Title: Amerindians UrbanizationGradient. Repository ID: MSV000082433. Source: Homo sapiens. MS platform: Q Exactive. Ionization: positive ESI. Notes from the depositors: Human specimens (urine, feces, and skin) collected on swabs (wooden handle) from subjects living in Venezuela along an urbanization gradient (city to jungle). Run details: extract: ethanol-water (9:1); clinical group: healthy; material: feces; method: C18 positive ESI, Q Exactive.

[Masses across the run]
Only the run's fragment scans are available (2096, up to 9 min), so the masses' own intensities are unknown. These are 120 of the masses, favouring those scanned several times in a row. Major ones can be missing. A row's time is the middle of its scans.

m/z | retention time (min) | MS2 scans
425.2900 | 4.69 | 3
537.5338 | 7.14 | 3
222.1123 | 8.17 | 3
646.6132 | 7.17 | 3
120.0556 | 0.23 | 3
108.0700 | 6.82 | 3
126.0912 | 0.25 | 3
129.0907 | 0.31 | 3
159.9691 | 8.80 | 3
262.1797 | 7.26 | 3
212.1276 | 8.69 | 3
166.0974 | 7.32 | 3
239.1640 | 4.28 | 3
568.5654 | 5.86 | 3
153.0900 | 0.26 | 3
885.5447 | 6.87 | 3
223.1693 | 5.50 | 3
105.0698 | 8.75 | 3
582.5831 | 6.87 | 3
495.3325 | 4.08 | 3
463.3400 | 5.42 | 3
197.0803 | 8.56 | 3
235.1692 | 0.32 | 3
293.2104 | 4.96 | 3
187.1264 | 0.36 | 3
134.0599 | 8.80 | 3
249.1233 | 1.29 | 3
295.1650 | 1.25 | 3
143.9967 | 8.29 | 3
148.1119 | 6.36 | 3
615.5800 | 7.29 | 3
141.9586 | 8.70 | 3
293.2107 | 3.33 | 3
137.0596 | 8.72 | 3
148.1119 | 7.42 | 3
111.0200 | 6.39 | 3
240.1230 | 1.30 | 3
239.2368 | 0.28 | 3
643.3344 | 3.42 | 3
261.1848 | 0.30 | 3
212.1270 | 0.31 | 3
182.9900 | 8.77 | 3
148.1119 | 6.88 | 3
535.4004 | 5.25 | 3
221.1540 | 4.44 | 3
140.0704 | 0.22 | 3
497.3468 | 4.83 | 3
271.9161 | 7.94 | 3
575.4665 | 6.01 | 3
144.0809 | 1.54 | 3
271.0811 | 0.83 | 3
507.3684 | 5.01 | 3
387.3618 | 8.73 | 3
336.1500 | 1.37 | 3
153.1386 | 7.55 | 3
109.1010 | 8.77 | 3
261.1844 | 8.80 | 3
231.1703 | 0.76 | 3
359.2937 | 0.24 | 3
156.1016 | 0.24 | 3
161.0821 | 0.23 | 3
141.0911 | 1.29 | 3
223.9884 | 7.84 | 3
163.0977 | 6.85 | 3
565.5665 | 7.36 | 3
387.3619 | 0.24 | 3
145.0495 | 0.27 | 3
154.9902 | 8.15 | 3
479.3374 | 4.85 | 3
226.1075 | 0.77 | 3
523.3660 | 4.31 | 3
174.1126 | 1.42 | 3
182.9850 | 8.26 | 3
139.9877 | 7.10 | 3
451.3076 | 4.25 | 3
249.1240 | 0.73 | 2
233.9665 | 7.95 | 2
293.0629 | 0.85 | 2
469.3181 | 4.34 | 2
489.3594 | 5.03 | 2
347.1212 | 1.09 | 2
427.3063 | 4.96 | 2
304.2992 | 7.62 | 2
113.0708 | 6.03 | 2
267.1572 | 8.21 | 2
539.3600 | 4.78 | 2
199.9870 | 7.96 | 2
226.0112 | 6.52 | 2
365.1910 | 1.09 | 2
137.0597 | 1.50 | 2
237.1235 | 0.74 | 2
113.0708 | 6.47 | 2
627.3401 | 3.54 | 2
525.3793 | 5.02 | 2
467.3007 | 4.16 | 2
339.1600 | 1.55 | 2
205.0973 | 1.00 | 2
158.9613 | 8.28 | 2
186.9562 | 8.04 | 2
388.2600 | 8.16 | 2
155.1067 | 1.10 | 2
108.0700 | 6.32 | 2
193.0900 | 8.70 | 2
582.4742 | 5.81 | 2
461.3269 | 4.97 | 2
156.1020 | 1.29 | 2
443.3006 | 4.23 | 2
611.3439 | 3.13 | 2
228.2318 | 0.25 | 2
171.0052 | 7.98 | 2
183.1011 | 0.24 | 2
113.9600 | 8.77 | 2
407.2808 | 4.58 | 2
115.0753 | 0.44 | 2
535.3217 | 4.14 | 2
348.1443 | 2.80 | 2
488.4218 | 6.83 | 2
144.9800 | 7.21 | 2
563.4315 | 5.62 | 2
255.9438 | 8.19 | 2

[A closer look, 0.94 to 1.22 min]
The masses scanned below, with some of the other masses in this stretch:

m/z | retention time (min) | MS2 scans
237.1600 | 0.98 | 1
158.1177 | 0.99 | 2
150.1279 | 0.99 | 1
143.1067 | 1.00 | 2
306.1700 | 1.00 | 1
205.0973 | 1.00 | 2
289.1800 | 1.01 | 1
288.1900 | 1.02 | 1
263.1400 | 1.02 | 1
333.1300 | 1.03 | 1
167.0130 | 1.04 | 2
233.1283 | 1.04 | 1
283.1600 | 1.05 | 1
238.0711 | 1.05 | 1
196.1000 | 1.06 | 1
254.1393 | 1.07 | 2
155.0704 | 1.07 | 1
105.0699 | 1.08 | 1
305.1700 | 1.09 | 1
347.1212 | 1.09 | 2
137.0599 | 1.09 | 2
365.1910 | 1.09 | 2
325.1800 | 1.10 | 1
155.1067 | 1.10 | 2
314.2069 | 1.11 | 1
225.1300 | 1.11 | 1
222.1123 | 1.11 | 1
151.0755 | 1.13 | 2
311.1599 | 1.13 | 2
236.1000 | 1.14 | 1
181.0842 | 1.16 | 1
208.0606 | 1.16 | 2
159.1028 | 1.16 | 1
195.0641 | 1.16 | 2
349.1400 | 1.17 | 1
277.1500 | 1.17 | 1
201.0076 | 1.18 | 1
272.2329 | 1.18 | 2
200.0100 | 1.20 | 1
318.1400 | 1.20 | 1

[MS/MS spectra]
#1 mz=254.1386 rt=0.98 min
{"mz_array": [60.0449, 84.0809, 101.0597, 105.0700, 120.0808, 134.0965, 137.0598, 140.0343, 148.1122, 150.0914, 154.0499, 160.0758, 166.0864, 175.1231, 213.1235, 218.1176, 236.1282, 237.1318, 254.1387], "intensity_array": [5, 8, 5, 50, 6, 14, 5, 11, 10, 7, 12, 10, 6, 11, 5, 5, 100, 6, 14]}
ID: Ion C13H20NO4+, likely [M+H]+ of C13H19NO4; structure open. Confidence 0.92.
Assigned peaks: 60.0449: C2H6NO+; 84.0809: C5H10N+; 101.0597: C5H9O2+; 105.0700: C8H9+; 120.0808: C8H10N+; 134.0965: C9H12N+; 137.0598: C8H9O2+; 140.0343: C6H6NO3+; 148.1122: C10H14N+; 150.0914: C9H12NO+; 154.0499: C7H8NO3+; 160.0758: C10H10NO+; 166.0864: C9H12NO2+ (C4H8O2 lost); 218.1176: C13H16NO2+ (2 H2O lost); 236.1282: C13H18NO3+ (H2O lost); 254.1387: C13H20NO4+ precursor

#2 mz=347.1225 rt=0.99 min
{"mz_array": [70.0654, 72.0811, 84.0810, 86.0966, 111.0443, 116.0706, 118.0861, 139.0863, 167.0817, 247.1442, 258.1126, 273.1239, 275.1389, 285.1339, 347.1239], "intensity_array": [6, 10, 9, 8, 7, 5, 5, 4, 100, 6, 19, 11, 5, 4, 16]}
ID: Ion C17H19N2O6+, likely [M+H]+ of C17H18N2O6; structure open. Confidence 0.83.
Assigned peaks: 70.0654: C4H8N+; 72.0811: C4H10N+; 84.0810: C5H10N+; 86.0966: C5H12N+; 111.0443: C6H7O2+; 116.0706: C5H10NO2+; 118.0861: C5H12NO2+; 139.0863: C7H11N2O+; 167.0817: C8H11N2O2+; 247.1442: C14H19N2O2+ (C3O4 lost); 258.1126: C15H16NO3+ (C2H3NO3 lost); 273.1239: C15H17N2O3+ (C2H2O3 lost); 275.1389: C15H19N2O3+ (C2O3 lost); 347.1239: C17H19N2O6+ precursor

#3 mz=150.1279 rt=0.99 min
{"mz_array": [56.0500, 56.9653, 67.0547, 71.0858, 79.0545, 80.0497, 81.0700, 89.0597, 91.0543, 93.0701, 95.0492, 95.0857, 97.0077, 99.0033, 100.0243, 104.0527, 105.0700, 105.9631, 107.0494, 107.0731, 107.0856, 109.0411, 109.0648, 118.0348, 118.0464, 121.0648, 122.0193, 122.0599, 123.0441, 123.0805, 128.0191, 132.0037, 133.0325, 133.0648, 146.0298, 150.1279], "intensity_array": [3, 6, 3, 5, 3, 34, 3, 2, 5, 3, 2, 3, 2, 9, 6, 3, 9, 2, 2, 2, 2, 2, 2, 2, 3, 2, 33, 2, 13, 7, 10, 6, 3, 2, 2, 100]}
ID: Composition C10H16N+; not identified further.

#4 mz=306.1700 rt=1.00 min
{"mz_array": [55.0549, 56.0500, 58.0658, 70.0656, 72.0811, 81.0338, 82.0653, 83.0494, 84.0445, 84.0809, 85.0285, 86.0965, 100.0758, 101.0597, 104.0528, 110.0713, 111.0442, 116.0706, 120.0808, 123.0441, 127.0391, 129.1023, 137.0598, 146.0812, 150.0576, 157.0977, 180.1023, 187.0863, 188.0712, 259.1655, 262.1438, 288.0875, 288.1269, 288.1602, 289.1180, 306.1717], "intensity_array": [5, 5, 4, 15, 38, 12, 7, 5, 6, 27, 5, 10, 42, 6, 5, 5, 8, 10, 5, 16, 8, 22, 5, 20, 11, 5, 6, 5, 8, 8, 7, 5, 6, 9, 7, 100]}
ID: Tentative composition C17H24NO4+. Confidence 0.59.
Assigned peaks: 55.0549: C4H7+; 56.0500: C3H6N+; 58.0658: C3H8N+; 70.0656: C4H8N+; 72.0811: C4H10N+; 81.0338: C5H5O+; 82.0653: C5H8N+; 83.0494: C5H7O+; 84.0445: C4H6NO+; 84.0809: C5H10N+; 85.0285: C4H5O2+; 86.0965: C5H12N+; 100.0758: C5H10NO+; 101.0597: C5H9O2+; 111.0442: C6H7O2+; 116.0706: C5H10NO2+; 120.0808: C8H10N+; 123.0441: C7H7O2+; 127.0391: C6H7O3+; 137.0598: C8H9O2+; 146.0812: C6H12NO3+; 180.1023: C10H14NO2+; 188.0712: C11H10NO2+; 262.1438: C15H20NO3+ (C2H4O lost); 288.1602: C17H22NO3+ (H2O lost); 306.1717: C17H24NO4+ precursor

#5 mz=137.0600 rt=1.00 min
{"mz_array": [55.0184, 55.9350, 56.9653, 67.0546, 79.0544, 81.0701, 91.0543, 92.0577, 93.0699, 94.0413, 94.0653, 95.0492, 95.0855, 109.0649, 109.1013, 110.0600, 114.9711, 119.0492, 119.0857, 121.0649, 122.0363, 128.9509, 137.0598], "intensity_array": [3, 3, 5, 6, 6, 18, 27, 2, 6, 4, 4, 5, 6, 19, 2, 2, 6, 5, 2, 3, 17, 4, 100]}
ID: Ion C8H9O2+, likely [M+H]+ of C8H8O2; structure open. Confidence 0.79.
Assigned peaks: 55.0184: C3H3O+ (C5H6O lost); 67.0546: C5H7+ (C3H2O2 lost); 79.0544: C6H7+ (C2H2O2 lost); 81.0701: C6H9+ (C2O2 lost); 91.0543: C7H7+ (CH2O2 lost); 93.0699: C7H9+ (CO2 lost); 94.0413: C6H6O+•; 95.0492: C6H7O+ (C2H2O lost); 109.0649: C7H9O+ (CO lost); 119.0492: C8H7O+ (H2O lost); 122.0363: C7H6O2+•; 137.0598: C8H9O2+ precursor
Candidates for C8H8O2 [M+H]+, with the chance of each: 4-ethylcyclohexa-3,5-diene-1,2-dione, CCC1=CC(=O)C(=O)C=C1 (0.05); 3-ethylcyclohexa-3,5-diene-1,2-dione, CCC1=CC=CC(=O)C1=O (0.05); 2,6-Dimethylbenzoquinone, CC1=CC(=O)C=C(C)C1=O (0.04); none of these (0.86)

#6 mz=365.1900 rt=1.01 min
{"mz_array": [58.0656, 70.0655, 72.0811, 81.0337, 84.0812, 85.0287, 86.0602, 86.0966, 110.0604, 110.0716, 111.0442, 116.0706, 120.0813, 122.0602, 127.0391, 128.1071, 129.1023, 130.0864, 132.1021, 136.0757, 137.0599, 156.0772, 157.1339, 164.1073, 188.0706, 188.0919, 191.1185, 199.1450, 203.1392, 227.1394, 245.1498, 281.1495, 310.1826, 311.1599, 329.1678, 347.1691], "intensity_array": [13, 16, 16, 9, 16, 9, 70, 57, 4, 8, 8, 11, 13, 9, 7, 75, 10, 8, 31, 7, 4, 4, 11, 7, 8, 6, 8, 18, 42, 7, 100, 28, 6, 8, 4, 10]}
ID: Ion C15H29N2O8+, likely [M+H]+ of C15H28N2O8; structure open. Confidence 0.93.
Assigned peaks: 58.0656: C3H8N+; 70.0655: C4H8N+; 72.0811: C4H10N+; 81.0337: C5H5O+; 84.0812: C5H10N+; 85.0287: C4H5O2+; 86.0602: C4H8NO+; 86.0966: C5H12N+; 110.0604: C6H8NO+; 111.0442: C6H7O2+; 116.0706: C5H10NO2+; 120.0813: C8H10N+; 122.0602: C7H8NO+; 127.0391: C6H7O3+; 128.1071: C7H14NO+; 129.1023: C6H13N2O+; 130.0864: C6H12NO2+; 132.1021: C6H14NO2+; 136.0757: C8H10NO+; 137.0599: C8H9O2+; 157.1339: C8H17N2O+; 164.1073: C10H14NO+; 188.0706: C11H10NO2+; 188.0919: C8H14NO4+; 191.1185: C11H15N2O+; 199.1450: C10H19N2O2+; 203.1392: C9H19N2O3+; 227.1394: C11H19N2O3+; 245.1498: C11H21N2O4+; 281.1495: C14H21N2O4+; 311.1599: C15H23N2O5+ (3 H2O lost)

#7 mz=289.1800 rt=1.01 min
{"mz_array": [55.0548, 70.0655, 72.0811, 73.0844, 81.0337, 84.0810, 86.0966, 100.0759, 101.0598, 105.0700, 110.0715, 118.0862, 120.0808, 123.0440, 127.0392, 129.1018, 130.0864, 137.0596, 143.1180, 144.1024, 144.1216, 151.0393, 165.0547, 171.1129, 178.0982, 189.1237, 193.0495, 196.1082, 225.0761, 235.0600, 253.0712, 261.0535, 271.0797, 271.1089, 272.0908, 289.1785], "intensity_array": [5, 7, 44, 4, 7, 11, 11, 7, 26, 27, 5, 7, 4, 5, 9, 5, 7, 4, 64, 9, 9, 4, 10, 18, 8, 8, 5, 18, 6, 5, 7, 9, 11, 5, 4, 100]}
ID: Fragments with one fitting formula: 105.0700 C8H9+, 86.0966 C5H12N+, 84.0810 C5H10N+, 72.0811 C4H10N+, 70.0655 C4H8N+, 55.0548 C4H7+. Possible markers: 86.0966 (leucine or isoleucine immonium), 84.0810 (lysine or pipecolate immonium).

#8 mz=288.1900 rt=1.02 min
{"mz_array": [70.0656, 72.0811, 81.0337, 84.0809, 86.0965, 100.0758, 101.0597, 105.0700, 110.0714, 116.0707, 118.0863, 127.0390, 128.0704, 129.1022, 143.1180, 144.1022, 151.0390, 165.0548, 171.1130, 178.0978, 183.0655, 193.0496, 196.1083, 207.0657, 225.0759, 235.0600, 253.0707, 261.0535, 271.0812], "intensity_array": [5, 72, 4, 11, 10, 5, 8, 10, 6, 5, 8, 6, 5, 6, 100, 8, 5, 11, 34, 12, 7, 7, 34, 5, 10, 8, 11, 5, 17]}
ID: [M+H]+ of C13H25N3O4; a weak lead is Ala-Val-Val, CC(N)C(=O)NC(C(=O)NC(C(=O)O)C(C)C)C(C)C or something close to it. Confidence 0.57.
Assigned peaks: 70.0656: C4H8N+; 72.0811: C4H10N+; 81.0337: C5H5O+; 84.0809: C5H10N+; 86.0965: C5H12N+; 100.0758: C5H10NO+; 101.0597: C5H9O2+; 105.0700: C8H9+; 110.0714: C5H8N3+; 116.0707: C5H10NO2+; 118.0863: C5H12NO2+; 127.0390: C6H7O3+; 128.0704: C6H10NO2+; 129.1022: C6H13N2O+; 143.1180: C7H15N2O+; 144.1022: C7H14NO2+; 151.0390: C8H7O3+; 171.1130: C8H15N2O2+; 178.0978: C11H14O2+•; 196.1083: C11H16O3+•

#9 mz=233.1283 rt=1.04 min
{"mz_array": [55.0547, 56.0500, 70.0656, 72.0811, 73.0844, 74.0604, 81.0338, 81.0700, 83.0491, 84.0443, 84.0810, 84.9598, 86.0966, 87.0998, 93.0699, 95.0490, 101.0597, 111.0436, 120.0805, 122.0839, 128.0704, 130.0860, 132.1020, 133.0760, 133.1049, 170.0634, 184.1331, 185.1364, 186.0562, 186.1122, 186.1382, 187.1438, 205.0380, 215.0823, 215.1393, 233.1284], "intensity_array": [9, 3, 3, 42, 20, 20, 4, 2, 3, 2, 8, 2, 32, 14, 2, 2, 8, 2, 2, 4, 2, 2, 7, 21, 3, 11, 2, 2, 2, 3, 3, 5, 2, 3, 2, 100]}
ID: Tentative composition C13H17N2O2+. Confidence 0.79.
Assigned peaks: 55.0547: C4H7+; 56.0500: C3H6N+; 70.0656: C4H8N+; 72.0811: C4H10N+; 74.0604: C3H8NO+; 81.0338: C5H5O+; 81.0700: C6H9+; 83.0491: C5H7O+; 84.0443: C4H6NO+; 84.0810: C5H10N+; 86.0966: C5H12N+; 93.0699: C7H9+; 95.0490: C6H7O+; 101.0597: C5H9O2+; 111.0436: C6H7O2+; 120.0805: C8H10N+; 122.0839: C7H10N2+•; 128.0704: C6H10NO2+; 130.0860: C6H12NO2+; 133.0760: C8H9N2+; 233.1284: C13H17N2O2+ precursor

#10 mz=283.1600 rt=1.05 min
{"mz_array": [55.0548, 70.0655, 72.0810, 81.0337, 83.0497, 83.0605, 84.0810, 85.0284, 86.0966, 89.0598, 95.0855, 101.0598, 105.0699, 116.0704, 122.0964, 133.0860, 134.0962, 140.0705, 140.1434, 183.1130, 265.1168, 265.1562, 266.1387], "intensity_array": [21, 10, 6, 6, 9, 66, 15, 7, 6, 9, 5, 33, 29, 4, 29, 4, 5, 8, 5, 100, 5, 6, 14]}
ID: Fragments with one fitting formula: 134.0962 C9H12N+, 122.0964 C8H12N+, 86.0966 C5H12N+, 84.0810 C5H10N+, 83.0605 C4H7N2+, 83.0497 C5H7O+, 72.0810 C4H10N+, 70.0655 C4H8N+, 55.0548 C4H7+. Possible markers: 84.0810 (lysine or pipecolate immonium).

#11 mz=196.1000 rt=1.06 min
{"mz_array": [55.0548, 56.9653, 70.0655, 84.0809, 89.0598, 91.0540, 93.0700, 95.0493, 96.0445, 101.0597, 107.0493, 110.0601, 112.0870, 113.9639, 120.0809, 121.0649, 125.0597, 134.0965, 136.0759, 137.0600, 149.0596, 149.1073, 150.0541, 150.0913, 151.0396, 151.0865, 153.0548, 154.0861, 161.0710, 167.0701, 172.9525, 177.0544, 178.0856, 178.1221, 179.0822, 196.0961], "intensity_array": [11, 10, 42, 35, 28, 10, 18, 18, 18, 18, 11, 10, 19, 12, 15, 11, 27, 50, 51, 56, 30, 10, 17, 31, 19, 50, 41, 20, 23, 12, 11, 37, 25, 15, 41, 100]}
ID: Fragments with one fitting formula: 89.0598 C4H9O2+. Possible markers: 89.0598 (polyethylene glycol unit).

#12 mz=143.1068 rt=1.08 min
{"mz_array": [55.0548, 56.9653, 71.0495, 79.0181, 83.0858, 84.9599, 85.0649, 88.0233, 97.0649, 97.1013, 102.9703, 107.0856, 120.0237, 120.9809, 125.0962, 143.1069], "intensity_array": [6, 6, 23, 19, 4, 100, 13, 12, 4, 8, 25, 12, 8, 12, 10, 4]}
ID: Composition C8H15O2+; not identified further. Much of the strong signal is not assigned to this ion.

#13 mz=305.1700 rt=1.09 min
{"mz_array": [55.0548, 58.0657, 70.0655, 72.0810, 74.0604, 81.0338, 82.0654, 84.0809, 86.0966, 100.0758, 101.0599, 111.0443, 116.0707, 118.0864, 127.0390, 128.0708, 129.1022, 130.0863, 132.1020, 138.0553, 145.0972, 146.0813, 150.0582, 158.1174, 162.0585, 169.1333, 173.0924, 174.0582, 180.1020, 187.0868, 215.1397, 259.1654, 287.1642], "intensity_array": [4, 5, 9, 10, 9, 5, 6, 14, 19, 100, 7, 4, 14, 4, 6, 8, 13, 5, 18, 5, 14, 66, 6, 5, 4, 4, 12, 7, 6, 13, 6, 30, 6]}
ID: Ion C13H25N2O6+, likely [M+H]+ of C13H24N2O6; structure open. Confidence 0.96.
Assigned peaks: 55.0548: C4H7+; 58.0657: C3H8N+; 70.0655: C4H8N+; 72.0810: C4H10N+; 74.0604: C3H8NO+; 81.0338: C5H5O+; 82.0654: C5H8N+; 84.0809: C5H10N+; 86.0966: C5H12N+; 100.0758: C5H10NO+; 101.0599: C5H9O2+; 111.0443: C6H7O2+; 116.0707: C5H10NO2+; 118.0864: C5H12NO2+; 127.0390: C6H7O3+; 128.0708: C6H10NO2+; 129.1022: C6H13N2O+; 130.0863: C6H12NO2+; 132.1020: C6H14NO2+; 138.0553: C7H8NO2+; 145.0972: C6H13N2O2+; 146.0813: C6H12NO3+; 158.1174: C8H16NO2+; 169.1333: C9H17N2O+; 173.0924: C7H13N2O3+; 180.1020: C10H14NO2+; 187.0868: C11H11N2O+; 215.1397: C10H19N2O3+ (C3H6O3 lost); 259.1654: C12H23N2O4+ (CH2O2 lost)
Candidates for C13H24N2O6 [M+H]+, with the chance of each: CCC(C)C(NC(=O)C(NC(C)C(=O)O)C(C)O)C(=O)O (in silico) (0.05); CCC(C)C(NC(=O)C(C)NC(C(=O)O)C(C)O)C(=O)O (in silico) (0.05); none of these (0.90)

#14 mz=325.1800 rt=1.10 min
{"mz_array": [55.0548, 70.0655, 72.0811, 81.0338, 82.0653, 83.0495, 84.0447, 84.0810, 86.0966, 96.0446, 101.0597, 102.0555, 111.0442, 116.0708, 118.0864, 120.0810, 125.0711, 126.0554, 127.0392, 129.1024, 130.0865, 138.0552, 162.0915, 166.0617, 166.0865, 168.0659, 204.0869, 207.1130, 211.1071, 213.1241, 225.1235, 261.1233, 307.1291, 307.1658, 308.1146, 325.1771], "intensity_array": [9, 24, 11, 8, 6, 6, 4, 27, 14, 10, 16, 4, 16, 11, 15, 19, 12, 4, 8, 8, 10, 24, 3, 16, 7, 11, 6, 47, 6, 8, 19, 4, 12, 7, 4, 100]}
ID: Fragments with one fitting formula: 120.0810 C8H10N+, 118.0864 C5H12NO2+, 116.0708 C5H10NO2+, 102.0555 C4H8NO2+, 86.0966 C5H12N+, 84.0810 C5H10N+, 84.0447 C4H6NO+, 82.0653 C5H8N+, 72.0811 C4H10N+, 70.0655 C4H8N+, 55.0548 C4H7+. Possible markers: 120.0810 (phenylalanine immonium), 86.0966 (leucine or isoleucine immonium), 84.0810 (lysine or pipecolate immonium). Formula candidates: C13H29N2O5S+ 0.37.

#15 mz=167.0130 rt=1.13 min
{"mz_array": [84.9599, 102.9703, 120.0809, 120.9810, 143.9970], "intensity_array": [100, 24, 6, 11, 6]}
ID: Likely calcium adduct ion: CaC5H7N2O2+. This scan alone may not settle the call. Confidence 0.87.

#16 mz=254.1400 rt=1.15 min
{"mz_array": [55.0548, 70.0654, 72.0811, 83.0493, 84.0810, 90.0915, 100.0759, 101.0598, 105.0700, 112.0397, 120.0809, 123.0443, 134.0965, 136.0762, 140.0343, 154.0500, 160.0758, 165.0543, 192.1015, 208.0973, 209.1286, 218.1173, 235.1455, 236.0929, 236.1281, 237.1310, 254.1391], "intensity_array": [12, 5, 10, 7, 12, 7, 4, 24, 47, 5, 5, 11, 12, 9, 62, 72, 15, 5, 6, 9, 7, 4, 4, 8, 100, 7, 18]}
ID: Tentative composition C13H20NO4+. Confidence 0.83.
Assigned peaks: 55.0548: C4H7+; 70.0654: C4H8N+; 72.0811: C4H10N+; 83.0493: C5H7O+; 84.0810: C5H10N+; 90.0915: C4H12NO+; 100.0759: C5H10NO+; 101.0598: C5H9O2+; 105.0700: C8H9+; 112.0397: C5H6NO2+; 120.0809: C8H10N+; 123.0443: C7H7O2+; 134.0965: C9H12N+; 136.0762: C8H10NO+; 140.0343: C6H6NO3+; 154.0500: C7H8NO3+; 160.0758: C10H10NO+; 165.0543: C9H9O3+ (C4H11NO lost); 192.1015: C11H14NO2+ (C2H6O2 lost); 208.0973: C11H14NO3+ (C2H6O lost); 218.1173: C13H16NO2+ (2 H2O lost); 236.1281: C13H18NO3+ (H2O lost); 254.1391: C13H20NO4+ precursor

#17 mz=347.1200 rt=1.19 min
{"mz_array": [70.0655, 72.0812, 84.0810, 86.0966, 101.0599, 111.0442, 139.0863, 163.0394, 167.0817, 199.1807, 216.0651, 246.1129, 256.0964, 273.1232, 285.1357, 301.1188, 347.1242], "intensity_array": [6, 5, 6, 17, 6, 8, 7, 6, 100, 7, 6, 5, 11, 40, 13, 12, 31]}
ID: Ion C17H19N2O6+, likely [M+H]+ of C17H18N2O6; structure open. Confidence 0.92.
Assigned peaks: 70.0655: C4H8N+; 72.0812: C4H10N+; 84.0810: C5H10N+; 86.0966: C5H12N+; 101.0599: C5H9O2+; 111.0442: C6H7O2+; 139.0863: C7H11N2O+; 163.0394: C9H7O3+; 167.0817: C8H11N2O2+; 216.0651: C12H10NO3+; 246.1129: C14H16NO3+; 256.0964: C15H14NO3+ (C2H5NO3 lost); 273.1232: C15H17N2O3+ (C2H2O3 lost); 301.1188: C16H17N2O4+ (CH2O2 lost); 347.1242: C17H19N2O6+ precursor

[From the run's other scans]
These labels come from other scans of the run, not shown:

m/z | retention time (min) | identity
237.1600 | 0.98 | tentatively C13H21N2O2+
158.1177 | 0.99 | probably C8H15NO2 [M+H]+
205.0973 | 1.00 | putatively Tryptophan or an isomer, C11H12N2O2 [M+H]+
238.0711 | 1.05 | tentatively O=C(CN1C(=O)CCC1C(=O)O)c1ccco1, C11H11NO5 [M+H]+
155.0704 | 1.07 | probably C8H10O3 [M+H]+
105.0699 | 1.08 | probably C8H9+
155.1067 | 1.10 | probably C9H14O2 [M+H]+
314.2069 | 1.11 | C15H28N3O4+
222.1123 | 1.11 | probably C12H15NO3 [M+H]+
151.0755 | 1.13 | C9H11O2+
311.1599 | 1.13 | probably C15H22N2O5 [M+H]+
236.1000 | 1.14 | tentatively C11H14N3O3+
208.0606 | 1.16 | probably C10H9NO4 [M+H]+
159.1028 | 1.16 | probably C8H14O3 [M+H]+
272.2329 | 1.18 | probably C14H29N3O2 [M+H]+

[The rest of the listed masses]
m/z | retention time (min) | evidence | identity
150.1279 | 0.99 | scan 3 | probably C10H16N+
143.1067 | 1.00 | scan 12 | probably C8H15O2+ (the spectrum may be mixed)
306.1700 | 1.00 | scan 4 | tentatively C17H24NO4+
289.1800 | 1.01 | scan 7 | no label
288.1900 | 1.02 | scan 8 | tentatively Ala-Val-Val or an isomer, C13H25N3O4 [M+H]+
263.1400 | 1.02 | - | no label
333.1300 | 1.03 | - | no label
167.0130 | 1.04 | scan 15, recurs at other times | probably a calcium adduct ion (perhaps background, or a peak's tail)
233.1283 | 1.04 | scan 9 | tentatively C13H17N2O2+
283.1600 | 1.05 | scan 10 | no label
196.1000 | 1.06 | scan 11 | no label
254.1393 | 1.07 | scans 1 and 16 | probably C13H19NO4 [M+H]+
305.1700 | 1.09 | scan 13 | probably C13H24N2O6 [M+H]+
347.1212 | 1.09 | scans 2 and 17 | probably C17H18N2O6 [M+H]+
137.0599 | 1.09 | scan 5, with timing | probably [M+H-H2O]+ of the molecule that gives 155.0704 (C8H10O3)
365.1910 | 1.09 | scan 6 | probably C15H28N2O8 [M+H]+
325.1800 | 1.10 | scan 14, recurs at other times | no label (perhaps background, or a peak's tail)
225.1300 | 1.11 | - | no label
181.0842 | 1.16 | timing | probably [M+Na]+ of the molecule that gives 159.1028 (C8H14O3)
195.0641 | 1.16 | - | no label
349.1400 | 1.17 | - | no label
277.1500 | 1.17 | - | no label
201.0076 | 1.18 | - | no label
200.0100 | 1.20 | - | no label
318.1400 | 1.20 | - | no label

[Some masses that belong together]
- At 1.07 min, 2 masses probably come from one molecule, C8H10O3: 155.0704 [M+H]+ and 137.0599 [M+H-H2O]+.
- At 1.16 min, 2 masses probably come from one molecule, C8H14O3: 159.1028 [M+H]+ and 181.0842 [M+Na]+.